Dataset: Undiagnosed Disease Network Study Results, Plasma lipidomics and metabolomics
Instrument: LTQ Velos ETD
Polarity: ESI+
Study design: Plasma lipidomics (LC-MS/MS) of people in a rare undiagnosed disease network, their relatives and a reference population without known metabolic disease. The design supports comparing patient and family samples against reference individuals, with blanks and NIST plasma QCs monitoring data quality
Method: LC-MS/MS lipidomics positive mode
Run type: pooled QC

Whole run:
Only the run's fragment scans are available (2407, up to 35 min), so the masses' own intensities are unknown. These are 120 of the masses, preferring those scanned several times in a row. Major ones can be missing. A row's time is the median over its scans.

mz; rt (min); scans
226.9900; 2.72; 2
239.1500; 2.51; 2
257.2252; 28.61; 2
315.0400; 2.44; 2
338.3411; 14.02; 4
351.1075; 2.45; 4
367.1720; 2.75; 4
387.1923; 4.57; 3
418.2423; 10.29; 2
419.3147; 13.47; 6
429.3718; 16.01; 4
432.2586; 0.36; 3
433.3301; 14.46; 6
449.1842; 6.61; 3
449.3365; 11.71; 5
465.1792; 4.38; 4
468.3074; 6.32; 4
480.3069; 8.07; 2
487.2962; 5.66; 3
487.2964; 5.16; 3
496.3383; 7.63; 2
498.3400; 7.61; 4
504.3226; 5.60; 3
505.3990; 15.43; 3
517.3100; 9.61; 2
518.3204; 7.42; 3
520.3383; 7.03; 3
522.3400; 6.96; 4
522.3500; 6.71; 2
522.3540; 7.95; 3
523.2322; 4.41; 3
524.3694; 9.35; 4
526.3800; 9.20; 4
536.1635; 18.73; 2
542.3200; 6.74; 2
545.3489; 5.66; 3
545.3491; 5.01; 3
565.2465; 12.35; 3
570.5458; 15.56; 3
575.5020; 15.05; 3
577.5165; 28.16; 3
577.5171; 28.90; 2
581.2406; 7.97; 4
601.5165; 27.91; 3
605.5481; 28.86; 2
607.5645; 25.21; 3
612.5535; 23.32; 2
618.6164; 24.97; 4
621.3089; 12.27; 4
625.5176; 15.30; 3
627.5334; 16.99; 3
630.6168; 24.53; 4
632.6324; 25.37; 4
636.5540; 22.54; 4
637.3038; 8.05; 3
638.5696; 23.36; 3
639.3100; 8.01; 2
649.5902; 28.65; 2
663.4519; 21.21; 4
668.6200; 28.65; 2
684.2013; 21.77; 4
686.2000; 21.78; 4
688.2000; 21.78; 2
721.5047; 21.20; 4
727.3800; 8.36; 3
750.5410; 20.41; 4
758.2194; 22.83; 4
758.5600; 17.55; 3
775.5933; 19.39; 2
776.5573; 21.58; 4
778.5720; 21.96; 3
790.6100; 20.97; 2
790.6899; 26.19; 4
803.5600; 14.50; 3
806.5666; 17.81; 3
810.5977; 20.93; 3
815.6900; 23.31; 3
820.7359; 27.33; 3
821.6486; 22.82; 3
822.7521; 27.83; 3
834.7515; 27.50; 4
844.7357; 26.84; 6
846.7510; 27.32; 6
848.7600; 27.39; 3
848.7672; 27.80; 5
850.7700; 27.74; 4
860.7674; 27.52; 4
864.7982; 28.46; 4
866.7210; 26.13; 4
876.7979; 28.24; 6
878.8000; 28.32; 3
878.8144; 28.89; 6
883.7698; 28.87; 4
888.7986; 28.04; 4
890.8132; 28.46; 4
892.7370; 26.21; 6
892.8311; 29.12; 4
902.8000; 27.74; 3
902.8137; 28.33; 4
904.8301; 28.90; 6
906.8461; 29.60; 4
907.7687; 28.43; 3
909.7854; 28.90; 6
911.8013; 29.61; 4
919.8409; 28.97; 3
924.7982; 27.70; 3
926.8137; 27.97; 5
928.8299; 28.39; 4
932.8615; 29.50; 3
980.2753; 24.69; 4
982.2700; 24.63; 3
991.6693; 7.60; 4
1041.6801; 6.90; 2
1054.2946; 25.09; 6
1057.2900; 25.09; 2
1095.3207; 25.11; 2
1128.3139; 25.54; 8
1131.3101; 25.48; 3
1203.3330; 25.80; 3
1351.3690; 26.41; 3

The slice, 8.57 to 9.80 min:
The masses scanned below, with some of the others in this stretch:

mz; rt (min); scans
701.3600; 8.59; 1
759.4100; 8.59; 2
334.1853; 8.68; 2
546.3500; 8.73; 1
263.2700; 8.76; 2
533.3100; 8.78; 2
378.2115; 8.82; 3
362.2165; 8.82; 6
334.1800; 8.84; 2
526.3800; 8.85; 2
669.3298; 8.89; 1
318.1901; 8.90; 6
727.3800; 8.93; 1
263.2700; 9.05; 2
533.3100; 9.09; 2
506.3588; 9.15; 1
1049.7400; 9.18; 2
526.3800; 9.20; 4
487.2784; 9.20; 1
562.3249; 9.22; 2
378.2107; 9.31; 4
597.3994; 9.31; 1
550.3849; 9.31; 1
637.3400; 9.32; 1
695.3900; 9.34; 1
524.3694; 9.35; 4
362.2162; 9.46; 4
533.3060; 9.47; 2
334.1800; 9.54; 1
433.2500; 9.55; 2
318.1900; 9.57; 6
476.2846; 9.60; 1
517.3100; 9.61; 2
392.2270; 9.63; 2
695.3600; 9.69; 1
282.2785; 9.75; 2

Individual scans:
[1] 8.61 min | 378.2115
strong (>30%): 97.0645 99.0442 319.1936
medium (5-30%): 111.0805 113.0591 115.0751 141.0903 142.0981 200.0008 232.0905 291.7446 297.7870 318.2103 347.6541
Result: Best ion formula, uncertain: C17H32NO8+. A better scan would help confirm this.

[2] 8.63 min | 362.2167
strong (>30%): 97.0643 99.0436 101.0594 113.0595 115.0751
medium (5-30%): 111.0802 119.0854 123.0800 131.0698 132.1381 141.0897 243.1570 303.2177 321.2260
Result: Ion C17H32NO7+, likely [M+NH4]+ of C17H28O7; structure open. Confidence 0.77.
Peak assignments:
- 131.0698 = C6H11O3+
- 123.0800 = C8H11O+
- 119.0854 = C9H11+
- 115.0751 = C6H11O2+
- 113.0595 = C6H9O2+
- 111.0802 = C7H11O+
- 101.0594 = C5H9O2+
- 99.0436 = C5H7O2+
- 97.0643 = C6H9O+

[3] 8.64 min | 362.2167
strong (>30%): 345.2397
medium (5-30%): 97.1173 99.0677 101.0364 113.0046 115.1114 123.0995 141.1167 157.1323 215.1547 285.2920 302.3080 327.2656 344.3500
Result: The ion is C17H32NO7+. A better scan would help confirm this.

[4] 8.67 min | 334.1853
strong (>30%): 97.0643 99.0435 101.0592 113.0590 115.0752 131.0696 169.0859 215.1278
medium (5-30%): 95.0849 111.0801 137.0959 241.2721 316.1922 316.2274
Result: Best ion formula, uncertain: C15H28NO7+. The call may need more than this one scan. Confidence 0.81.
Peak assignments:
- 215.1278 = C11H19O4+
- 169.0859 = C9H13O3+
- 137.0959 = C9H13O+
- 131.0696 = C6H11O3+
- 115.0752 = C6H11O2+
- 113.0590 = C6H9O2+
- 111.0801 = C7H11O+
- 101.0592 = C5H9O2+
- 99.0435 = C5H7O2+
- 97.0643 = C6H9O+
- 95.0849 = C7H11+

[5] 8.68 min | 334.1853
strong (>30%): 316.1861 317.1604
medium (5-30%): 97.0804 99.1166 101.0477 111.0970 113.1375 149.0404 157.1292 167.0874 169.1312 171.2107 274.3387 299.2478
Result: Low-mass fragments fit 99.1166 C7H15+. No formula scored well. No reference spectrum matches.

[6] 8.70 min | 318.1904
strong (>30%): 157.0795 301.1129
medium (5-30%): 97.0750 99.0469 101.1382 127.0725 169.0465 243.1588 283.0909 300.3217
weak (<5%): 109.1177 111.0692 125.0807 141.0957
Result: The ion is C15H28NO6+. A better scan would help confirm this. Much of the strong signal is not assigned to this ion.

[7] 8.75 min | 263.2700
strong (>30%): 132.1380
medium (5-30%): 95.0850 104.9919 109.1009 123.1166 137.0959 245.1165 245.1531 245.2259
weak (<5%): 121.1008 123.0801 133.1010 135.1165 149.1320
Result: Best ion formula, uncertain: C14H35N2O2+. Confidence 0.74.
Peak assignments:
- 132.1380 = C7H18NO+
- 123.1166 = C9H15+
- 121.1008 = C9H13+
- 109.1009 = C8H13+
- 95.0850 = C7H11+

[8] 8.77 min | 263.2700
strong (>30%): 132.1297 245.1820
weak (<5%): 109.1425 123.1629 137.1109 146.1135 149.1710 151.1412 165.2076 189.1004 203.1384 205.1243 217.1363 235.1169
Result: Best ion formula, uncertain: C14H35N2O2+. A better scan would help confirm this. Much of the strong signal is not assigned to this ion.

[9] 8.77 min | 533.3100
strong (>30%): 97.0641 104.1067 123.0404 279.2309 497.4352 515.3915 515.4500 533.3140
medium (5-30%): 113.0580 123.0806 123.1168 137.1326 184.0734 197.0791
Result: Best ion formula, uncertain: C28H46NaO8+. A better scan would help confirm this.

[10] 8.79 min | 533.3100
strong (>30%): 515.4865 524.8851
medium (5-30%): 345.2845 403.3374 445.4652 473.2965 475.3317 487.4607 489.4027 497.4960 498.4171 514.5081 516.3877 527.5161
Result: Best ion formula, uncertain: C28H46NaO8+. A better scan would help confirm this.

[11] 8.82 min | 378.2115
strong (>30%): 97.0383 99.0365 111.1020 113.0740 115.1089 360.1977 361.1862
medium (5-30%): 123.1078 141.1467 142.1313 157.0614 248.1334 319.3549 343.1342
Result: Best ion formula, uncertain: C17H32NO8+. A better scan would help confirm this.

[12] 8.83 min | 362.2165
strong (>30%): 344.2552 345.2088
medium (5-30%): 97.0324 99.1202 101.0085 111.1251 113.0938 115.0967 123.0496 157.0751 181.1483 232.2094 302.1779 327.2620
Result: The ion is C17H32NO7+. A better scan would help confirm this.

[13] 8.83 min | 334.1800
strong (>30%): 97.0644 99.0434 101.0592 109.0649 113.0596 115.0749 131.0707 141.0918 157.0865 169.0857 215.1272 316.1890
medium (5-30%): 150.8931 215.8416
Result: Formula candidates: C22H24NO2+, score 0.52. If right, neutral C22H23NO2, [M+H]+. If C22H24NO2+: fragments: 115.0749 C6H11O2+, 113.0596 C6H9O2+, 109.0649 C7H9O+, 101.0592 C5H9O2+, 99.0434 C5H7O2+, 97.0644 C6H9O+. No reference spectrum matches.

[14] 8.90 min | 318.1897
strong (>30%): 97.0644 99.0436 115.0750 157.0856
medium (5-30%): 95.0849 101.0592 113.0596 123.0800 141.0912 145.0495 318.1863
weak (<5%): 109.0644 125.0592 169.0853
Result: Ion C15H28NO6+, likely [M+NH4]+ of C15H24O6; structure open. Confidence 0.88.
Peak assignments:
- 169.0853 = C9H13O3+
- 157.0856 = C8H13O3+
- 145.0495 = C6H9O4+
- 141.0912 = C8H13O2+
- 125.0592 = C7H9O2+
- 123.0800 = C8H11O+
- 115.0750 = C6H11O2+
- 113.0596 = C6H9O2+
- 109.0644 = C7H9O+
- 101.0592 = C5H9O2+
- 99.0436 = C5H7O2+
- 97.0644 = C6H9O+
- 95.0849 = C7H11+
Chance of each structure for C15H24O6 [M+NH4]+:
- CC=COC1C(C2COC(C)(C)O2)OC2OC(C)(C)OC21 0.11
- something else 0.89

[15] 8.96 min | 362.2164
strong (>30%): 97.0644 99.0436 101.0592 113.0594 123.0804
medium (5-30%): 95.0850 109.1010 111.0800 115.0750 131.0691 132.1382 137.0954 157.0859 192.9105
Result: Ion C17H32NO7+, likely [M+NH4]+ of C17H28O7; structure open. Confidence 0.80.
Peak assignments:
- 157.0859 = C8H13O3+
- 137.0954 = C9H13O+
- 131.0691 = C6H11O3+
- 123.0804 = C8H11O+
- 115.0750 = C6H11O2+
- 113.0594 = C6H9O2+
- 111.0800 = C7H11O+
- 109.1010 = C8H13+
- 101.0592 = C5H9O2+
- 99.0436 = C5H7O2+
- 97.0644 = C6H9O+
- 95.0850 = C7H11+

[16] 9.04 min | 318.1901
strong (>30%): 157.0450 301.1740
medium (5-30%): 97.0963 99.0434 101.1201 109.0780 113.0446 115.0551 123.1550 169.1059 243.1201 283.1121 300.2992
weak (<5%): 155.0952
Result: The ion is C15H28NO6+. A better scan would help confirm this. Much of the strong signal is not assigned to this ion.

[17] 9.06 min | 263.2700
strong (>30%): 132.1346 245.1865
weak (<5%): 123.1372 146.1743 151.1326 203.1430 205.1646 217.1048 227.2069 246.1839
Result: Best ion formula, uncertain: C14H35N2O2+. A better scan would help confirm this. Much of the strong signal is not assigned to this ion.

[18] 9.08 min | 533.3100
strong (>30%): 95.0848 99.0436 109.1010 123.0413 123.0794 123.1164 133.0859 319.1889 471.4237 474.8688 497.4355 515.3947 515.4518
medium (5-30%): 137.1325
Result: Best ion formula, uncertain: C30H45O8+. A better scan would help confirm this.

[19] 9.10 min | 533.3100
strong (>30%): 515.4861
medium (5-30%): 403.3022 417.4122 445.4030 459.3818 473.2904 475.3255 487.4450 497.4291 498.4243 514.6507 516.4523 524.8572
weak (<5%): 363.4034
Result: Best ion formula, uncertain: C28H46NaO8+. A better scan would help confirm this.

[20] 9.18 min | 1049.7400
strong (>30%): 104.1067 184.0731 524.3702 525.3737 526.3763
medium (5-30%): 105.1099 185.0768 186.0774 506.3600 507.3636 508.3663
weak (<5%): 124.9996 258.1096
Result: Best ion formula, uncertain: C52H109N2O14P2+. What was isolated is the M+2 isotope of that ion.

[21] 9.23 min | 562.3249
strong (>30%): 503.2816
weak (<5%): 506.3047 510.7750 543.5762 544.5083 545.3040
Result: The ion is C26H54KNO7P+. A better scan would help confirm this.

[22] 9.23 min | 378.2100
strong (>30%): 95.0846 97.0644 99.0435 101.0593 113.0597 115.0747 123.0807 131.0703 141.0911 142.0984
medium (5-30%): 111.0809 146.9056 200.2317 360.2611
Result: Low-mass fragments fit 141.0911 C8H13O2+, 131.0703 C6H11O3+, 123.0807 C8H11O+, 113.0597 C6H9O2+, 111.0809 C7H11O+. Formula candidates: C17H32NO8+, score 0.35. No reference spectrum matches.

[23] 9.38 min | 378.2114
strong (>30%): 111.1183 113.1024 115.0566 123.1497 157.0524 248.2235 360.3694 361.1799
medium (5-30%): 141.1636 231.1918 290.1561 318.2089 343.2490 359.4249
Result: Low-mass fragments fit 141.1636 C10H21+. No formula scored well. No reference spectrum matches.

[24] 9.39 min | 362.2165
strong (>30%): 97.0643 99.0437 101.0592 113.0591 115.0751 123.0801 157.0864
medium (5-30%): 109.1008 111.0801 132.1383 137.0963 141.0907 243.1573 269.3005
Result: Ion C17H32NO7+, likely [M+NH4]+ of C17H28O7; structure open. Confidence 0.80.
Peak assignments:
- 157.0864 = C8H13O3+
- 141.0907 = C8H13O2+
- 137.0963 = C9H13O+
- 123.0801 = C8H11O+
- 115.0751 = C6H11O2+
- 113.0591 = C6H9O2+
- 111.0801 = C7H11O+
- 109.1008 = C8H13+
- 101.0592 = C5H9O2+
- 99.0437 = C5H7O2+
- 97.0643 = C6H9O+

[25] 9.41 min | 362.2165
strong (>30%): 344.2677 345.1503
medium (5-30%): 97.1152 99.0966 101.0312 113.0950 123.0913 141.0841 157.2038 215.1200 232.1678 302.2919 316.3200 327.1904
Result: The ion is C17H32NO7+. A better scan would help confirm this.

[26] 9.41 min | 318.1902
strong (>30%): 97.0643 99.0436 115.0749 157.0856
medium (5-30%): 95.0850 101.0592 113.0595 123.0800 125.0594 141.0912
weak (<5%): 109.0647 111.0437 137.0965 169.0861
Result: Ion C15H28NO6+, likely [M+NH4]+ of C15H24O6; structure open. Confidence 0.88.
Peak assignments:
- 169.0861 = C9H13O3+
- 157.0856 = C8H13O3+
- 141.0912 = C8H13O2+
- 137.0965 = C9H13O+
- 125.0594 = C7H9O2+
- 123.0800 = C8H11O+
- 115.0749 = C6H11O2+
- 113.0595 = C6H9O2+
- 111.0437 = C6H7O2+
- 109.0647 = C7H9O+
- 101.0592 = C5H9O2+
- 99.0436 = C5H7O2+
- 97.0643 = C6H9O+
- 95.0850 = C7H11+
Chance of each structure for C15H24O6 [M+NH4]+:
- CC=COC1C(C2COC(C)(C)O2)OC2OC(C)(C)OC21 0.11
- something else 0.89

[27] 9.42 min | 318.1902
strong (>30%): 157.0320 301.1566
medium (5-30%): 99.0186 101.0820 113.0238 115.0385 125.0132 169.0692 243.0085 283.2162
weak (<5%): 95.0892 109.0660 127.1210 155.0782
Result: The ion is C15H28NO6+. A better scan would help confirm this. Much of the strong signal is not assigned to this ion.

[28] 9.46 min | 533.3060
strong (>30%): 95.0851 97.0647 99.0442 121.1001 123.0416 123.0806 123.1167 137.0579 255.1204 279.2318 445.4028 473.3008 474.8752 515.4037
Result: Best ion formula, uncertain: C28H46NaO8+. A better scan would help confirm this. Confidence 0.77.
Peak assignments:
- 279.2318 = C18H31O2+
- 255.1204 = C11H20NaO5+
- 137.0579 = C6H10NaO2+
- 123.1167 = C9H15+
- 123.0806 = C8H11O+
- 123.0416 = C5H8NaO2+
- 121.1001 = C9H13+
- 99.0442 = C5H7O2+
- 97.0647 = C6H9O+
- 95.0851 = C7H11+

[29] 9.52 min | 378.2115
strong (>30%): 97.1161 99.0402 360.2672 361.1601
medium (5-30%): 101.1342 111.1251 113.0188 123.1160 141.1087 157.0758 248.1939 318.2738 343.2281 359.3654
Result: Low-mass fragments fit 157.0758 C10H9N2+, 123.1160 C9H15+. No formula scored well. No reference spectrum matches.

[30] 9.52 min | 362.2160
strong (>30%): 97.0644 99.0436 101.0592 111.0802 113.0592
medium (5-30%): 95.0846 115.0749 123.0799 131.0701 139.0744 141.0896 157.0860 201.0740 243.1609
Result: Ion C17H32NO7+, likely [M+NH4]+ of C17H28O7; structure open. Confidence 0.77.
Peak assignments:
- 243.1609 = C16H21NO+•
- 157.0860 = C8H13O3+
- 139.0744 = C8H11O2+
- 131.0701 = C6H11O3+
- 123.0799 = C8H11O+
- 115.0749 = C6H11O2+
- 113.0592 = C6H9O2+
- 111.0802 = C7H11O+
- 101.0592 = C5H9O2+
- 99.0436 = C5H7O2+
- 97.0644 = C6H9O+
- 95.0846 = C7H11+

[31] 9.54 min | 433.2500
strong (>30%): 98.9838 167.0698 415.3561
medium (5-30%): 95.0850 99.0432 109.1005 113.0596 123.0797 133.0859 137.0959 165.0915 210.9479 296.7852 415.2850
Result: Low-mass fragments fit 137.0959 C9H13O+, 133.0859 C6H13O3+, 113.0596 C6H9O2+, 109.1005 C8H13+, 95.0850 C7H11+. No formula scored well. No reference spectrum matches.

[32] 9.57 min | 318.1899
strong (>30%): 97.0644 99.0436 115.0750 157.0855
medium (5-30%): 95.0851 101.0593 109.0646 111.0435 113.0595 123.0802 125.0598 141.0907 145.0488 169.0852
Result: Ion C15H28NO6+, likely [M+NH4]+ of C15H24O6; structure open. Confidence 0.88.
Peak assignments:
- 169.0852 = C9H13O3+
- 157.0855 = C8H13O3+
- 145.0488 = C6H9O4+
- 141.0907 = C8H13O2+
- 125.0598 = C7H9O2+
- 123.0802 = C8H11O+
- 115.0750 = C6H11O2+
- 113.0595 = C6H9O2+
- 111.0435 = C6H7O2+
- 109.0646 = C7H9O+
- 101.0593 = C5H9O2+
- 99.0436 = C5H7O2+
- 97.0644 = C6H9O+
- 95.0851 = C7H11+
Chance of each structure for C15H24O6 [M+NH4]+:
- CC=COC1C(C2COC(C)(C)O2)OC2OC(C)(C)OC21 0.11
- something else 0.89

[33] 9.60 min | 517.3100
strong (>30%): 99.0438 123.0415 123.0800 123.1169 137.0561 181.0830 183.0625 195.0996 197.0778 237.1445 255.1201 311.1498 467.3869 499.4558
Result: Low-mass fragments fit 123.1169 C9H15+, 123.0800 C8H11O+, 99.0438 C5H7O2+. No formula scored well. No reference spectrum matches.

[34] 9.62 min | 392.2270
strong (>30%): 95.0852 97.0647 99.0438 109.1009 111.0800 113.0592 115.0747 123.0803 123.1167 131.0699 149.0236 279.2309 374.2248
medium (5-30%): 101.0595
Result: Best ion formula, uncertain: C18H34NO8+. A better scan would help confirm this. Confidence 0.77.
Peak assignments:
- 149.0236 = C8H5O3+
- 131.0699 = C6H11O3+
- 123.1167 = C9H15+
- 123.0803 = C8H11O+
- 115.0747 = C6H11O2+
- 113.0592 = C6H9O2+
- 111.0800 = C7H11O+
- 109.1009 = C8H13+
- 101.0595 = C5H9O2+
- 99.0438 = C5H7O2+
- 97.0647 = C6H9O+
- 95.0852 = C7H11+

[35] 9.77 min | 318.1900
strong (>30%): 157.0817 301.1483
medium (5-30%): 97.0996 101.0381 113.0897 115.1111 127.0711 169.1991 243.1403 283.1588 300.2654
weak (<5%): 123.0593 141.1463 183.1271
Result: The ion is C15H28NO6+. A better scan would help confirm this. Much of the strong signal is not assigned to this ion.

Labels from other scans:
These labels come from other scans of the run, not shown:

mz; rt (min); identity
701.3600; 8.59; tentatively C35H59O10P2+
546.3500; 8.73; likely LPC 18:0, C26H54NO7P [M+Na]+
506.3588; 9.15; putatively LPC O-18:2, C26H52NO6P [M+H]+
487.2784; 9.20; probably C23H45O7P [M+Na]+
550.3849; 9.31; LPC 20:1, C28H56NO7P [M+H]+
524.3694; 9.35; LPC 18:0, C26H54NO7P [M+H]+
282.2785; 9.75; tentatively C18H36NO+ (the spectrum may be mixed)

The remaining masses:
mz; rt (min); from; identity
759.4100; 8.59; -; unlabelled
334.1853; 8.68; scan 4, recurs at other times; tentatively C15H28NO7+ (perhaps background, or a peak's tail)
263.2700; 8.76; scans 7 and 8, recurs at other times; tentatively C14H35N2O2+ (perhaps background, or a peak's tail)
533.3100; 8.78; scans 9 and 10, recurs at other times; tentatively C28H46NaO8+ (perhaps background, or a peak's tail)
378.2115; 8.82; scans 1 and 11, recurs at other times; tentatively C17H32NO8+ (perhaps background, or a peak's tail)
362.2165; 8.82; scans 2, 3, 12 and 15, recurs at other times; probably C17H28O7 [M+NH4]+ (perhaps background, or a peak's tail)
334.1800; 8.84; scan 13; unlabelled
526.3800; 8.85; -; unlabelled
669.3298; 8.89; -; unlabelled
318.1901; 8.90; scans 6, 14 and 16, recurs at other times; probably C15H24O6 [M+NH4]+ (perhaps background, or a peak's tail)
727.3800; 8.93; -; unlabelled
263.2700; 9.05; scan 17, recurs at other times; tentatively C14H35N2O2+ (the spectrum may be mixed) (perhaps background, or a peak's tail)
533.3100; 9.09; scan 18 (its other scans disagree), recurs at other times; tentatively C30H45O8+ (perhaps background, or a peak's tail)
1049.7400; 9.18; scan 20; perhaps an isotope peak of C52H109N2O14P2+
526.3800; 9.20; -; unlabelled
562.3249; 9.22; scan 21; probably C26H54KNO7P+
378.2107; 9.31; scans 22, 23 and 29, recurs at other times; unlabelled (perhaps background, or a peak's tail)
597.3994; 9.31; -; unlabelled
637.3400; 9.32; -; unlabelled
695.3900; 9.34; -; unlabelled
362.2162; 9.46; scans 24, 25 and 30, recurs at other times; probably C17H28O7 [M+NH4]+ (perhaps background, or a peak's tail)
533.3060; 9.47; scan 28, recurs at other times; tentatively C28H46NaO8+ (perhaps background, or a peak's tail)
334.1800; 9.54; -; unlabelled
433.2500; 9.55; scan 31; unlabelled
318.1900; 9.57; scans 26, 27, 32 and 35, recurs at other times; probably C15H24O6 [M+NH4]+ (perhaps background, or a peak's tail)
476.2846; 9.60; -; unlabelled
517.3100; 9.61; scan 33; unlabelled
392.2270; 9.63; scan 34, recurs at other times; tentatively C18H34NO8+ (perhaps background, or a peak's tail)
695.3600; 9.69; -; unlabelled